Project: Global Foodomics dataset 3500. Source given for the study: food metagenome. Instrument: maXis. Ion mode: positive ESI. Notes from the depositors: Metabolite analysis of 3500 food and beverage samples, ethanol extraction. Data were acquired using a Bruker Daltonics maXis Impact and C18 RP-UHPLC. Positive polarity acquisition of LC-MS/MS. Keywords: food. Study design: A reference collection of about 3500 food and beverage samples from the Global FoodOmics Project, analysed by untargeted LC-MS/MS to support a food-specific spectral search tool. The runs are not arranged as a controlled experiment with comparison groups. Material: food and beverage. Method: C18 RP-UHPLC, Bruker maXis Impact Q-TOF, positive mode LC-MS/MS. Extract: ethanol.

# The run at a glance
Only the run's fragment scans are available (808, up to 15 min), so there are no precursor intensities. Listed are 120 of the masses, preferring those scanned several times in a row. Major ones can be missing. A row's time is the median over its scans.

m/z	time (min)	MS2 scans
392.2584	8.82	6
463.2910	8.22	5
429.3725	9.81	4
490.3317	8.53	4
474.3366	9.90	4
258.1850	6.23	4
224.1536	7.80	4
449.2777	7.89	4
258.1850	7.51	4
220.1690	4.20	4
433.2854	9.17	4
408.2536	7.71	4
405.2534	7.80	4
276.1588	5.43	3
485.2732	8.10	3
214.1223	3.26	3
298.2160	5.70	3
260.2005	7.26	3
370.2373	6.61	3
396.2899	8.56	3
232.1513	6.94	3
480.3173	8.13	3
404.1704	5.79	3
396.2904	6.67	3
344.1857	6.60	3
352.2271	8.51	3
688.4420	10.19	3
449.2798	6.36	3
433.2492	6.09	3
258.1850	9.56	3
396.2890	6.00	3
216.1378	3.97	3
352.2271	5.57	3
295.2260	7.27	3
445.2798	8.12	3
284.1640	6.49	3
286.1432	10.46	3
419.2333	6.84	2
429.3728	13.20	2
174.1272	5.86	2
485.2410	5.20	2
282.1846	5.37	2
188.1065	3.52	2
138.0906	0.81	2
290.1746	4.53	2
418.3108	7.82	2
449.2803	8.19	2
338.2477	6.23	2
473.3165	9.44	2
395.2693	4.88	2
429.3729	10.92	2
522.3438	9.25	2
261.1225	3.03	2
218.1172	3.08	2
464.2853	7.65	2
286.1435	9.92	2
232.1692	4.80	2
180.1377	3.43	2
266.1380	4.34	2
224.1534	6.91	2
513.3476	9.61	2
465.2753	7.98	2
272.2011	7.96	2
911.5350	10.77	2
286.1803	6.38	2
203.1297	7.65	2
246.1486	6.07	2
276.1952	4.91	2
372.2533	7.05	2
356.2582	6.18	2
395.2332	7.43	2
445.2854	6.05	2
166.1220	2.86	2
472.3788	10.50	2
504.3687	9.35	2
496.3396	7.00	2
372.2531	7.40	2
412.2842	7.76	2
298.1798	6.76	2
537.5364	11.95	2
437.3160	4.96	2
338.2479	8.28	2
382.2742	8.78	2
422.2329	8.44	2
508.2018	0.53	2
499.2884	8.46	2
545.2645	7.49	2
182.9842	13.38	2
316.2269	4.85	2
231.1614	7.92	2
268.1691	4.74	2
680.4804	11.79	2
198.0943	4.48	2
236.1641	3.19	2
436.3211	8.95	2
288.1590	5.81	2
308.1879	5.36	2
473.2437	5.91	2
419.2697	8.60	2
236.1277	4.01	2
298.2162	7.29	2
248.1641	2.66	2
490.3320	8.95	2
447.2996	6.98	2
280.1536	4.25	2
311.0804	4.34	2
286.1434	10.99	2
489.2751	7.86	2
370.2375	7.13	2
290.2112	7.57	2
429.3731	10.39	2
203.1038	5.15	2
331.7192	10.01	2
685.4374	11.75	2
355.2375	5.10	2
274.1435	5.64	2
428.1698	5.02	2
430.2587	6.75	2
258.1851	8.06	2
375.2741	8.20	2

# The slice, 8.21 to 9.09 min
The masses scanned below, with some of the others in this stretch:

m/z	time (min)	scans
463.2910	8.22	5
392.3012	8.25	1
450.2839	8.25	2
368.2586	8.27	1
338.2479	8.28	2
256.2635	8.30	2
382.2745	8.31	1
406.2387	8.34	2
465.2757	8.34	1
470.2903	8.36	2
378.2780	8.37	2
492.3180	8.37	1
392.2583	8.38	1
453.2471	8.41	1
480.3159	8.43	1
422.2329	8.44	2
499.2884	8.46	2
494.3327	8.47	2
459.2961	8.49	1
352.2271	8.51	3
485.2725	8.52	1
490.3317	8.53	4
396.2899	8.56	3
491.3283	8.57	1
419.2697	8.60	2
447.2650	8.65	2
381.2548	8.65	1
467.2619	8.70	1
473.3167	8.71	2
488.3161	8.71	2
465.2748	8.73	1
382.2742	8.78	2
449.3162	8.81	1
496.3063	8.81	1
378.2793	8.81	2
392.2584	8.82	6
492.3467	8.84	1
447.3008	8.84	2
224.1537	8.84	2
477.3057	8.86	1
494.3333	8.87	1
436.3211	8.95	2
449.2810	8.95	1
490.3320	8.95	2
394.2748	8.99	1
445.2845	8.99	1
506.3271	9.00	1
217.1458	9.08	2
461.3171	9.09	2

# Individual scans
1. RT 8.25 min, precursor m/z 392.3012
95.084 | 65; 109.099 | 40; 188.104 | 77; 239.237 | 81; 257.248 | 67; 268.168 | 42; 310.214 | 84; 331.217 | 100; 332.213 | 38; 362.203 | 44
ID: Ion formula probably C20H42NO6+. This ion alone may not settle the call.

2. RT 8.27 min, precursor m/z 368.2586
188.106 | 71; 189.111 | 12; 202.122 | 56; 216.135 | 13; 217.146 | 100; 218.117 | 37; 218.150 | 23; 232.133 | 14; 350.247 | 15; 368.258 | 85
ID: Ion formula probably C24H34NO2+.
Peak formulas, by exact mass: 368.258: precursor; 350.247: C24H32NO+ loss of H2O; 232.133: C14H18NO2+; 218.117: C13H16NO2+; 188.106: C12H14NO+

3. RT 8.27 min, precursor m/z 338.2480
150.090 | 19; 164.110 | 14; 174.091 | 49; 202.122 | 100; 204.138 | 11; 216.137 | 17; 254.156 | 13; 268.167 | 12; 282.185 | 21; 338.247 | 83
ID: The ion is C23H32NO+.
Peak formulas, by exact mass: 338.247: precursor; 282.185: C19H24NO+ loss of C4H8; 268.167: C18H22NO+ loss of C5H10; 216.137: C14H18NO+; 204.138: C13H18NO+; 174.091: C11H12NO+; 150.090: C9H12NO+

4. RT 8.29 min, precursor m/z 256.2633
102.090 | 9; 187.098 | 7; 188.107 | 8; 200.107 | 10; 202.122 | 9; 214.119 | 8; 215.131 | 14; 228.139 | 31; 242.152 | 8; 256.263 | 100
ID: The ion is C16H34NO+. A better scan would help confirm this.

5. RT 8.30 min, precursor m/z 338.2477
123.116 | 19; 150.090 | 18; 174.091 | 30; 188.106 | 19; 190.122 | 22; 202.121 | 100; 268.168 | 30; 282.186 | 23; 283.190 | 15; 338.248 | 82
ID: The ion is C23H32NO+.
Peak formulas, by exact mass: 338.248: precursor; 282.186: C19H24NO+ loss of C4H8; 268.168: C18H22NO+ loss of C5H10; 190.122: C12H16NO+; 188.106: C12H14NO+; 174.091: C11H12NO+; 150.090: C9H12NO+; 123.116: C9H15+

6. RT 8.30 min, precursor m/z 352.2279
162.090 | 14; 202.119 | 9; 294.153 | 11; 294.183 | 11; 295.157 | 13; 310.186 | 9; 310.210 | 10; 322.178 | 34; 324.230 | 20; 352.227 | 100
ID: Ion formula probably C23H30NO2+.
Structure candidates for C23H29NO2 [M+H]+, most likely first: COc1cc2c(cc1OC)C(C(C)c1ccc(CC(C)C)cc1)=NCC2 14%; none of these 86%
Peak formulas, by exact mass: 352.227: precursor; 324.230: C22H30NO+ loss of CO; 322.178: C21H24NO2+ loss of C2H6; 294.183: C20H24NO+ loss of C3H6O; 162.090: C10H12NO+

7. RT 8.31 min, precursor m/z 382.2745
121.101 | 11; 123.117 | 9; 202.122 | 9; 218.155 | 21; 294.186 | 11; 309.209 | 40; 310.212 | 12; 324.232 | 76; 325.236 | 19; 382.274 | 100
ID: Ion formula probably C25H36NO2+.
Peak formulas, by exact mass: 324.232: C22H30NO+ loss of C3H6O; 294.186: C20H24NO+ loss of C5H12O; 123.117: C9H15+; 121.101: C9H13+

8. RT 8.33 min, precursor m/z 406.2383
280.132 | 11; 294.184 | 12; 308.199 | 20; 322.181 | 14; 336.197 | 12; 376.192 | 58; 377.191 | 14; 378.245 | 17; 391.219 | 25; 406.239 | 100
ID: Tentative formulas, best first: C23H36NO3S+, score 0.21. Neutral losses: CO to 378.245.

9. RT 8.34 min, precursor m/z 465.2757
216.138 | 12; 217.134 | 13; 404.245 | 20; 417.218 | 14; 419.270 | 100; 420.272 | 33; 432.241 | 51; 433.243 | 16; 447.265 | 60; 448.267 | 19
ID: The ion is C28H37N2O4+.
Peak formulas, by exact mass: 447.265: C28H35N2O3+ loss of H2O; 419.270: C27H35N2O2+ loss of CH2O2; 417.218: C26H29N2O3+; 217.134: C13H17N2O+; 216.138: C14H18NO+

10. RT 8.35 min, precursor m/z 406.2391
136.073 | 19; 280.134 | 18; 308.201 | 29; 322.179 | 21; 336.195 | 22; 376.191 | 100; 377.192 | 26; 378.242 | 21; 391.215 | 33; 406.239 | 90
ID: Neutral losses: CO to 378.242.

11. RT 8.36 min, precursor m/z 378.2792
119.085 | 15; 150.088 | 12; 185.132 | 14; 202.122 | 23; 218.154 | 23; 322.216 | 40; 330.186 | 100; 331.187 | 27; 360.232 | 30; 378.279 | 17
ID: Neutral losses: C4H8 to 322.216. Fragments with one fitting formula: 119.085 C9H11+.

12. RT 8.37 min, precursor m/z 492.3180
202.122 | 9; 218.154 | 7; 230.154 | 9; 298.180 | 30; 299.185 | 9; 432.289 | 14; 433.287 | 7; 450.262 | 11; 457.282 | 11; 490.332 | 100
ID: Ion formula probably C28H47NO4P+. A better scan would help confirm this. Some main peaks are unassigned, so the spectrum may be mixed.

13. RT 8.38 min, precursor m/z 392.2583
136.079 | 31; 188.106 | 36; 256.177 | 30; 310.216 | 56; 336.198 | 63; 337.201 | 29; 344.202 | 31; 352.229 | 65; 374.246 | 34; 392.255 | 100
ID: Neutral losses: H2O to 374.246.

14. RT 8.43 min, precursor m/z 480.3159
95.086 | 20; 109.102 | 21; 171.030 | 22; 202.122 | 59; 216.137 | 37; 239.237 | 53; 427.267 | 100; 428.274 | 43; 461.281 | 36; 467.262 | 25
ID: Fragments with one fitting formula: 109.102 C8H13+, 95.086 C7H11+.

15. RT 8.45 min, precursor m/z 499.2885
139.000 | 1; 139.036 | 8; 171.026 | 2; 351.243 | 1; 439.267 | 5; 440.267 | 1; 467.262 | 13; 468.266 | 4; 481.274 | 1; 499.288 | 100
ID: Neutral losses: CH4O to 467.262, C2H4O2 to 439.267.

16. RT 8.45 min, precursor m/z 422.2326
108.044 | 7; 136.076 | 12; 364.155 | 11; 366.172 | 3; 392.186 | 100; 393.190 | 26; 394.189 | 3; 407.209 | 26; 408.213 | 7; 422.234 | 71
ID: Tentative formulas, best first: C26H32NO4+, score 0.72. Assuming C26H32NO4+: fragments: 392.186 C24H26NO4+, 364.155 C22H22NO4+, 136.076 C8H10NO+, 108.044 C6H6NO+.

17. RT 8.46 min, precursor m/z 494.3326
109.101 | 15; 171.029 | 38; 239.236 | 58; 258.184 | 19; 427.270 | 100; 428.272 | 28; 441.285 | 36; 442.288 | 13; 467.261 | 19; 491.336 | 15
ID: Fragments with one fitting formula: 109.101 C8H13+.

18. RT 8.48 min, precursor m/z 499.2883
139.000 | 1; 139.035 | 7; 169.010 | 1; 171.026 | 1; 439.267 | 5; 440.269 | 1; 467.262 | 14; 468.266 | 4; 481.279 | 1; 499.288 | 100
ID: Neutral losses: CH4O to 467.262, C2H4O2 to 439.267.

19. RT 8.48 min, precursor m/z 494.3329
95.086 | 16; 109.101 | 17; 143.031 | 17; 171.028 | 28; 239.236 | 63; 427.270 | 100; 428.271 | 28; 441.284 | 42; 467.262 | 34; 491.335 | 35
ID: Tentative formulas, best first: C24H48NO9+, score 0.14. Fragments with one fitting formula: 109.101 C8H13+, 95.086 C7H11+.

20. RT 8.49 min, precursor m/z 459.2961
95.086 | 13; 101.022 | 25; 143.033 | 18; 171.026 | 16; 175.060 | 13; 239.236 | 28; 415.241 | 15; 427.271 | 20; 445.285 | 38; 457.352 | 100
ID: Neutral losses: CH4O to 427.271. Fragments with one fitting formula: 95.086 C7H11+.

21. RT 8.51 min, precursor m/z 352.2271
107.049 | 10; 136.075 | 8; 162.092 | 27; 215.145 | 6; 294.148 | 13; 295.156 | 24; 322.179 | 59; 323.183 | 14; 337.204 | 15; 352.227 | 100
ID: The ion is C23H30NO2+.
Peak formulas, by exact mass: 352.227: precursor; 322.179: C21H24NO2+ loss of C2H6; 294.148: C19H20NO2+ loss of C4H10; 162.092: C10H12NO+; 136.075: C8H10NO+; 107.049: C7H7O+

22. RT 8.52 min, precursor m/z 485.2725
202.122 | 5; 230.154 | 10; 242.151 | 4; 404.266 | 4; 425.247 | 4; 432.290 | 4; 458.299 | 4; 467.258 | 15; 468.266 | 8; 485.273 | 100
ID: Tentative formulas, best first: C24H38N4NaO5+, score 0.11. Neutral losses: H2O to 467.258.

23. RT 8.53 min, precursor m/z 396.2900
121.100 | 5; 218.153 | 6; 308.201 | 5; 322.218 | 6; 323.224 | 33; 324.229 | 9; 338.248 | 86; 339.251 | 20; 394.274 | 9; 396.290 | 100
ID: Likely formula C26H37NO2 ([M+H]+, ion C26H38NO2+).
Peak formulas, by exact mass: 396.290: precursor; 338.248: C23H32NO+ loss of C3H6O; 308.201: C21H26NO+ loss of C5H12O; 218.153: C14H20NO+; 121.100: C9H13+

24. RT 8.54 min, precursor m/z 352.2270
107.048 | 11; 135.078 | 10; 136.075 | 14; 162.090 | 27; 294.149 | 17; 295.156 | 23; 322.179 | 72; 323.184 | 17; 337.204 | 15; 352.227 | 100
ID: The ion is C23H30NO2+.
Peak formulas, by exact mass: 352.227: precursor; 322.179: C21H24NO2+ loss of C2H6; 294.149: C19H20NO2+ loss of C4H10; 162.090: C10H12NO+; 136.075: C8H10NO+; 107.048: C7H7O+

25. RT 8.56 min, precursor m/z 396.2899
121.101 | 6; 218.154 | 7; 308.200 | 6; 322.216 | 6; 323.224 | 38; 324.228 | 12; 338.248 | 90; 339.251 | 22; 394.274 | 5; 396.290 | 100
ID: Likely formula C26H37NO2 ([M+H]+, ion C26H38NO2+).
Peak formulas, by exact mass: 396.290: precursor; 338.248: C23H32NO+ loss of C3H6O; 322.216: C22H28NO+ loss of C4H10O; 308.200: C21H26NO+ loss of C5H12O; 218.154: C14H20NO+; 121.101: C9H13+

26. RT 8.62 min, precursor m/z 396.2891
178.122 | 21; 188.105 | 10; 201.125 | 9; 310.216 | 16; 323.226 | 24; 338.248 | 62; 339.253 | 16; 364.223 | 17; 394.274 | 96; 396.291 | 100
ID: Ion formula probably C26H38NO2+.

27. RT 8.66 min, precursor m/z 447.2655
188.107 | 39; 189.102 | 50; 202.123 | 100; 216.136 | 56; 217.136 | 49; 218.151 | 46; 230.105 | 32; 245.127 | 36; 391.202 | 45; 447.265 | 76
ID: Tentative formulas, best first: C25H39N2O3S+, score 0.23. Neutral losses: C4H8 to 391.202.

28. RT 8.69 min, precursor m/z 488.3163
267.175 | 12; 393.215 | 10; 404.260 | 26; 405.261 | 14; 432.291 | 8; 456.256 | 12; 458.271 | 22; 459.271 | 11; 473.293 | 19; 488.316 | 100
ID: Tentative formulas, best first: C32H42NO3+, score 0.59. Top candidate: [M+H]+ of C32H41NO3. Assuming C32H42NO3+: assigned product ions: 458.271 C30H36NO3+, 432.291 C29H38NO2+, 404.260 C27H34NO2+, 267.175 C19H23O+.

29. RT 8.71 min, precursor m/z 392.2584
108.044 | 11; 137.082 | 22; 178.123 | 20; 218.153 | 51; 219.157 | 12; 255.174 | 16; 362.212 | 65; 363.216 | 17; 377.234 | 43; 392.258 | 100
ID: Ion formula probably C26H34NO2+.
Peak formulas, by exact mass: 362.212: C24H28NO2+ loss of C2H6; 255.174: C18H23O+; 218.153: C14H20NO+; 178.123: C11H16NO+; 108.044: C6H6NO+

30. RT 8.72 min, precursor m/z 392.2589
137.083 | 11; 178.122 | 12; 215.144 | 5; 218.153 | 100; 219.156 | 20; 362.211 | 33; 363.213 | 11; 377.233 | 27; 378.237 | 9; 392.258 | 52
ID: Ion formula probably C26H34NO2+.
Peak formulas, by exact mass: 392.258: precursor; 362.211: C24H28NO2+ loss of C2H6; 218.153: C14H20NO+; 215.144: C15H19O+; 178.122: C11H16NO+

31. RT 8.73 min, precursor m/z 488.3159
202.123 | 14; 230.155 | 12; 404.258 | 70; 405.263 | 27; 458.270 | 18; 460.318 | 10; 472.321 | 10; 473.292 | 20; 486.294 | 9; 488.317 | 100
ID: Tentative formulas, best first: C32H42NO3+, score 0.85. Top candidate: [M+H]+ of C32H41NO3. Assuming C32H42NO3+: peaks explained: 460.318 C31H42NO2+, 458.270 C30H36NO3+, 404.258 C27H34NO2+, 230.155 C15H20NO+. Neutral losses: CO to 460.318.

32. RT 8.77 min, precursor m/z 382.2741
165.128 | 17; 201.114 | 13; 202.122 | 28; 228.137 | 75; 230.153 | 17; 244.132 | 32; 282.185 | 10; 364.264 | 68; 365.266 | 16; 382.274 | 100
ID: Ion formula probably C25H36NO2+.
Peak formulas, by exact mass: 382.274: precursor; 364.264: C25H34NO+ loss of H2O; 282.185: C19H24NO+; 244.132: C15H18NO2+; 230.153: C15H20NO+; 228.137: C15H18NO+; 165.128: C11H17O+

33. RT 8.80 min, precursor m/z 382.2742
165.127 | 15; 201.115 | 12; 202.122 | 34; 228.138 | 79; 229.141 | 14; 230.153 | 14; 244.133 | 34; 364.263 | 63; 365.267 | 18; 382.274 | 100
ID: Ion formula probably C25H36NO2+.
Peak formulas, by exact mass: 382.274: precursor; 364.263: C25H34NO+ loss of H2O; 244.133: C15H18NO2+; 230.153: C15H20NO+; 228.138: C15H18NO+; 165.127: C11H17O+

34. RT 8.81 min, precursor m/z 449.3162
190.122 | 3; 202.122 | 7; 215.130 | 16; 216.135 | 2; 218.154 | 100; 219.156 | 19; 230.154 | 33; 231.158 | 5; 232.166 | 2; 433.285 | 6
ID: Ion formula probably C29H41N2O2+.
Peak formulas, by exact mass: 433.285: C28H37N2O2+ loss of CH4; 230.154: C15H20NO+; 218.154: C14H20NO+

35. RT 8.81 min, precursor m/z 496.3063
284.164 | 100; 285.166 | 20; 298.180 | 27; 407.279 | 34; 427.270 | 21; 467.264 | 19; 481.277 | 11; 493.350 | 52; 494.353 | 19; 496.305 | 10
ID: No annotation.

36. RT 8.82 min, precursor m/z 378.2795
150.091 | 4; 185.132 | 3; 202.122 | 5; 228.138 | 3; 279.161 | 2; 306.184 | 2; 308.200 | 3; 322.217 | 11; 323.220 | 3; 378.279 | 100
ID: Ion formula probably C26H36NO+.
Peak formulas, by exact mass: 378.279: precursor; 322.217: C22H28NO+ loss of C4H8; 308.200: C21H26NO+ loss of C5H10; 306.184: C21H24NO+ loss of C5H12; 228.138: C15H18NO+; 185.132: C14H17+; 150.091: C9H12NO+

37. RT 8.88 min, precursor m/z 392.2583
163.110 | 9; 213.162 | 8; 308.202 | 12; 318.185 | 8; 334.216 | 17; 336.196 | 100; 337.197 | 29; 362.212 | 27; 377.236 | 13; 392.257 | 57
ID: Ion formula probably C26H34NO2+.
Peak formulas, by exact mass: 392.257: precursor; 362.212: C24H28NO2+ loss of C2H6; 336.196: C22H26NO2+ loss of C4H8; 334.216: C23H28NO+ loss of C3H6O; 318.185: C22H24NO+ loss of C4H10O; 308.202: C21H26NO+ loss of C5H8O; 213.162: C16H21+; 163.110: C11H15O+

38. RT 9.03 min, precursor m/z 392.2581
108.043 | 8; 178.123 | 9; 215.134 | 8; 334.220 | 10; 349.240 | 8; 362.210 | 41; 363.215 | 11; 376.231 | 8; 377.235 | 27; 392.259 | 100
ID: Tentative formulas, best first: C23H38NO2S+, score 0.16.

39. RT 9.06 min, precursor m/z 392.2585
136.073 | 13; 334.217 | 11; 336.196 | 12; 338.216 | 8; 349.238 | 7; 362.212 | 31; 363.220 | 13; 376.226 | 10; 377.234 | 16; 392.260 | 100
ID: Neutral losses: C4H8 to 336.196.

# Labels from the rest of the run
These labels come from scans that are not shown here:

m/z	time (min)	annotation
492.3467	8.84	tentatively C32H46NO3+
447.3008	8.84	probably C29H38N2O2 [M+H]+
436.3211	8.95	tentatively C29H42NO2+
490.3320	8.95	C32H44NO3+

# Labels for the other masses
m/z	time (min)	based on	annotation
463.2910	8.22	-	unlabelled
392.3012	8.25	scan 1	tentatively C20H42NO6+
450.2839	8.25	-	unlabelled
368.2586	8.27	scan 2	tentatively C24H34NO2+
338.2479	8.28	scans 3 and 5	C23H32NO+
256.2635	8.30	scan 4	probably C16H34NO+
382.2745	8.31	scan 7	tentatively C25H36NO2+
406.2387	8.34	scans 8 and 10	unlabelled
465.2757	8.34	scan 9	C28H37N2O4+
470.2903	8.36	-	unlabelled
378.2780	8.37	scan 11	unlabelled
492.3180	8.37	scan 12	tentatively C28H47NO4P+ (the spectrum may be mixed)
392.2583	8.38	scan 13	unlabelled
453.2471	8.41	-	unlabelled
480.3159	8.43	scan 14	unlabelled
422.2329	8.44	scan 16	unlabelled
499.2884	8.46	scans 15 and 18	unlabelled
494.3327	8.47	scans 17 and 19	unlabelled
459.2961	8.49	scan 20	unlabelled
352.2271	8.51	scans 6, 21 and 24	tentatively C23H30NO2+
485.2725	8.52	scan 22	unlabelled
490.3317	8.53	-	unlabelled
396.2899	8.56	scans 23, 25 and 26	probably C26H37NO2 [M+H]+
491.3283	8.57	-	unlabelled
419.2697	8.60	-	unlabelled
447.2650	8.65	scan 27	unlabelled
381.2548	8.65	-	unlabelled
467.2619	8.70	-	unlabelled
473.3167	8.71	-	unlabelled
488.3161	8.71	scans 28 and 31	unlabelled
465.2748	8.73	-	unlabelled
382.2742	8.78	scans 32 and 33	tentatively C25H36NO2+
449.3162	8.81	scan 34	tentatively C29H41N2O2+
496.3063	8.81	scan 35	unlabelled
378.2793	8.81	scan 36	tentatively C26H36NO+
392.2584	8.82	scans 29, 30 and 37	tentatively C26H34NO2+
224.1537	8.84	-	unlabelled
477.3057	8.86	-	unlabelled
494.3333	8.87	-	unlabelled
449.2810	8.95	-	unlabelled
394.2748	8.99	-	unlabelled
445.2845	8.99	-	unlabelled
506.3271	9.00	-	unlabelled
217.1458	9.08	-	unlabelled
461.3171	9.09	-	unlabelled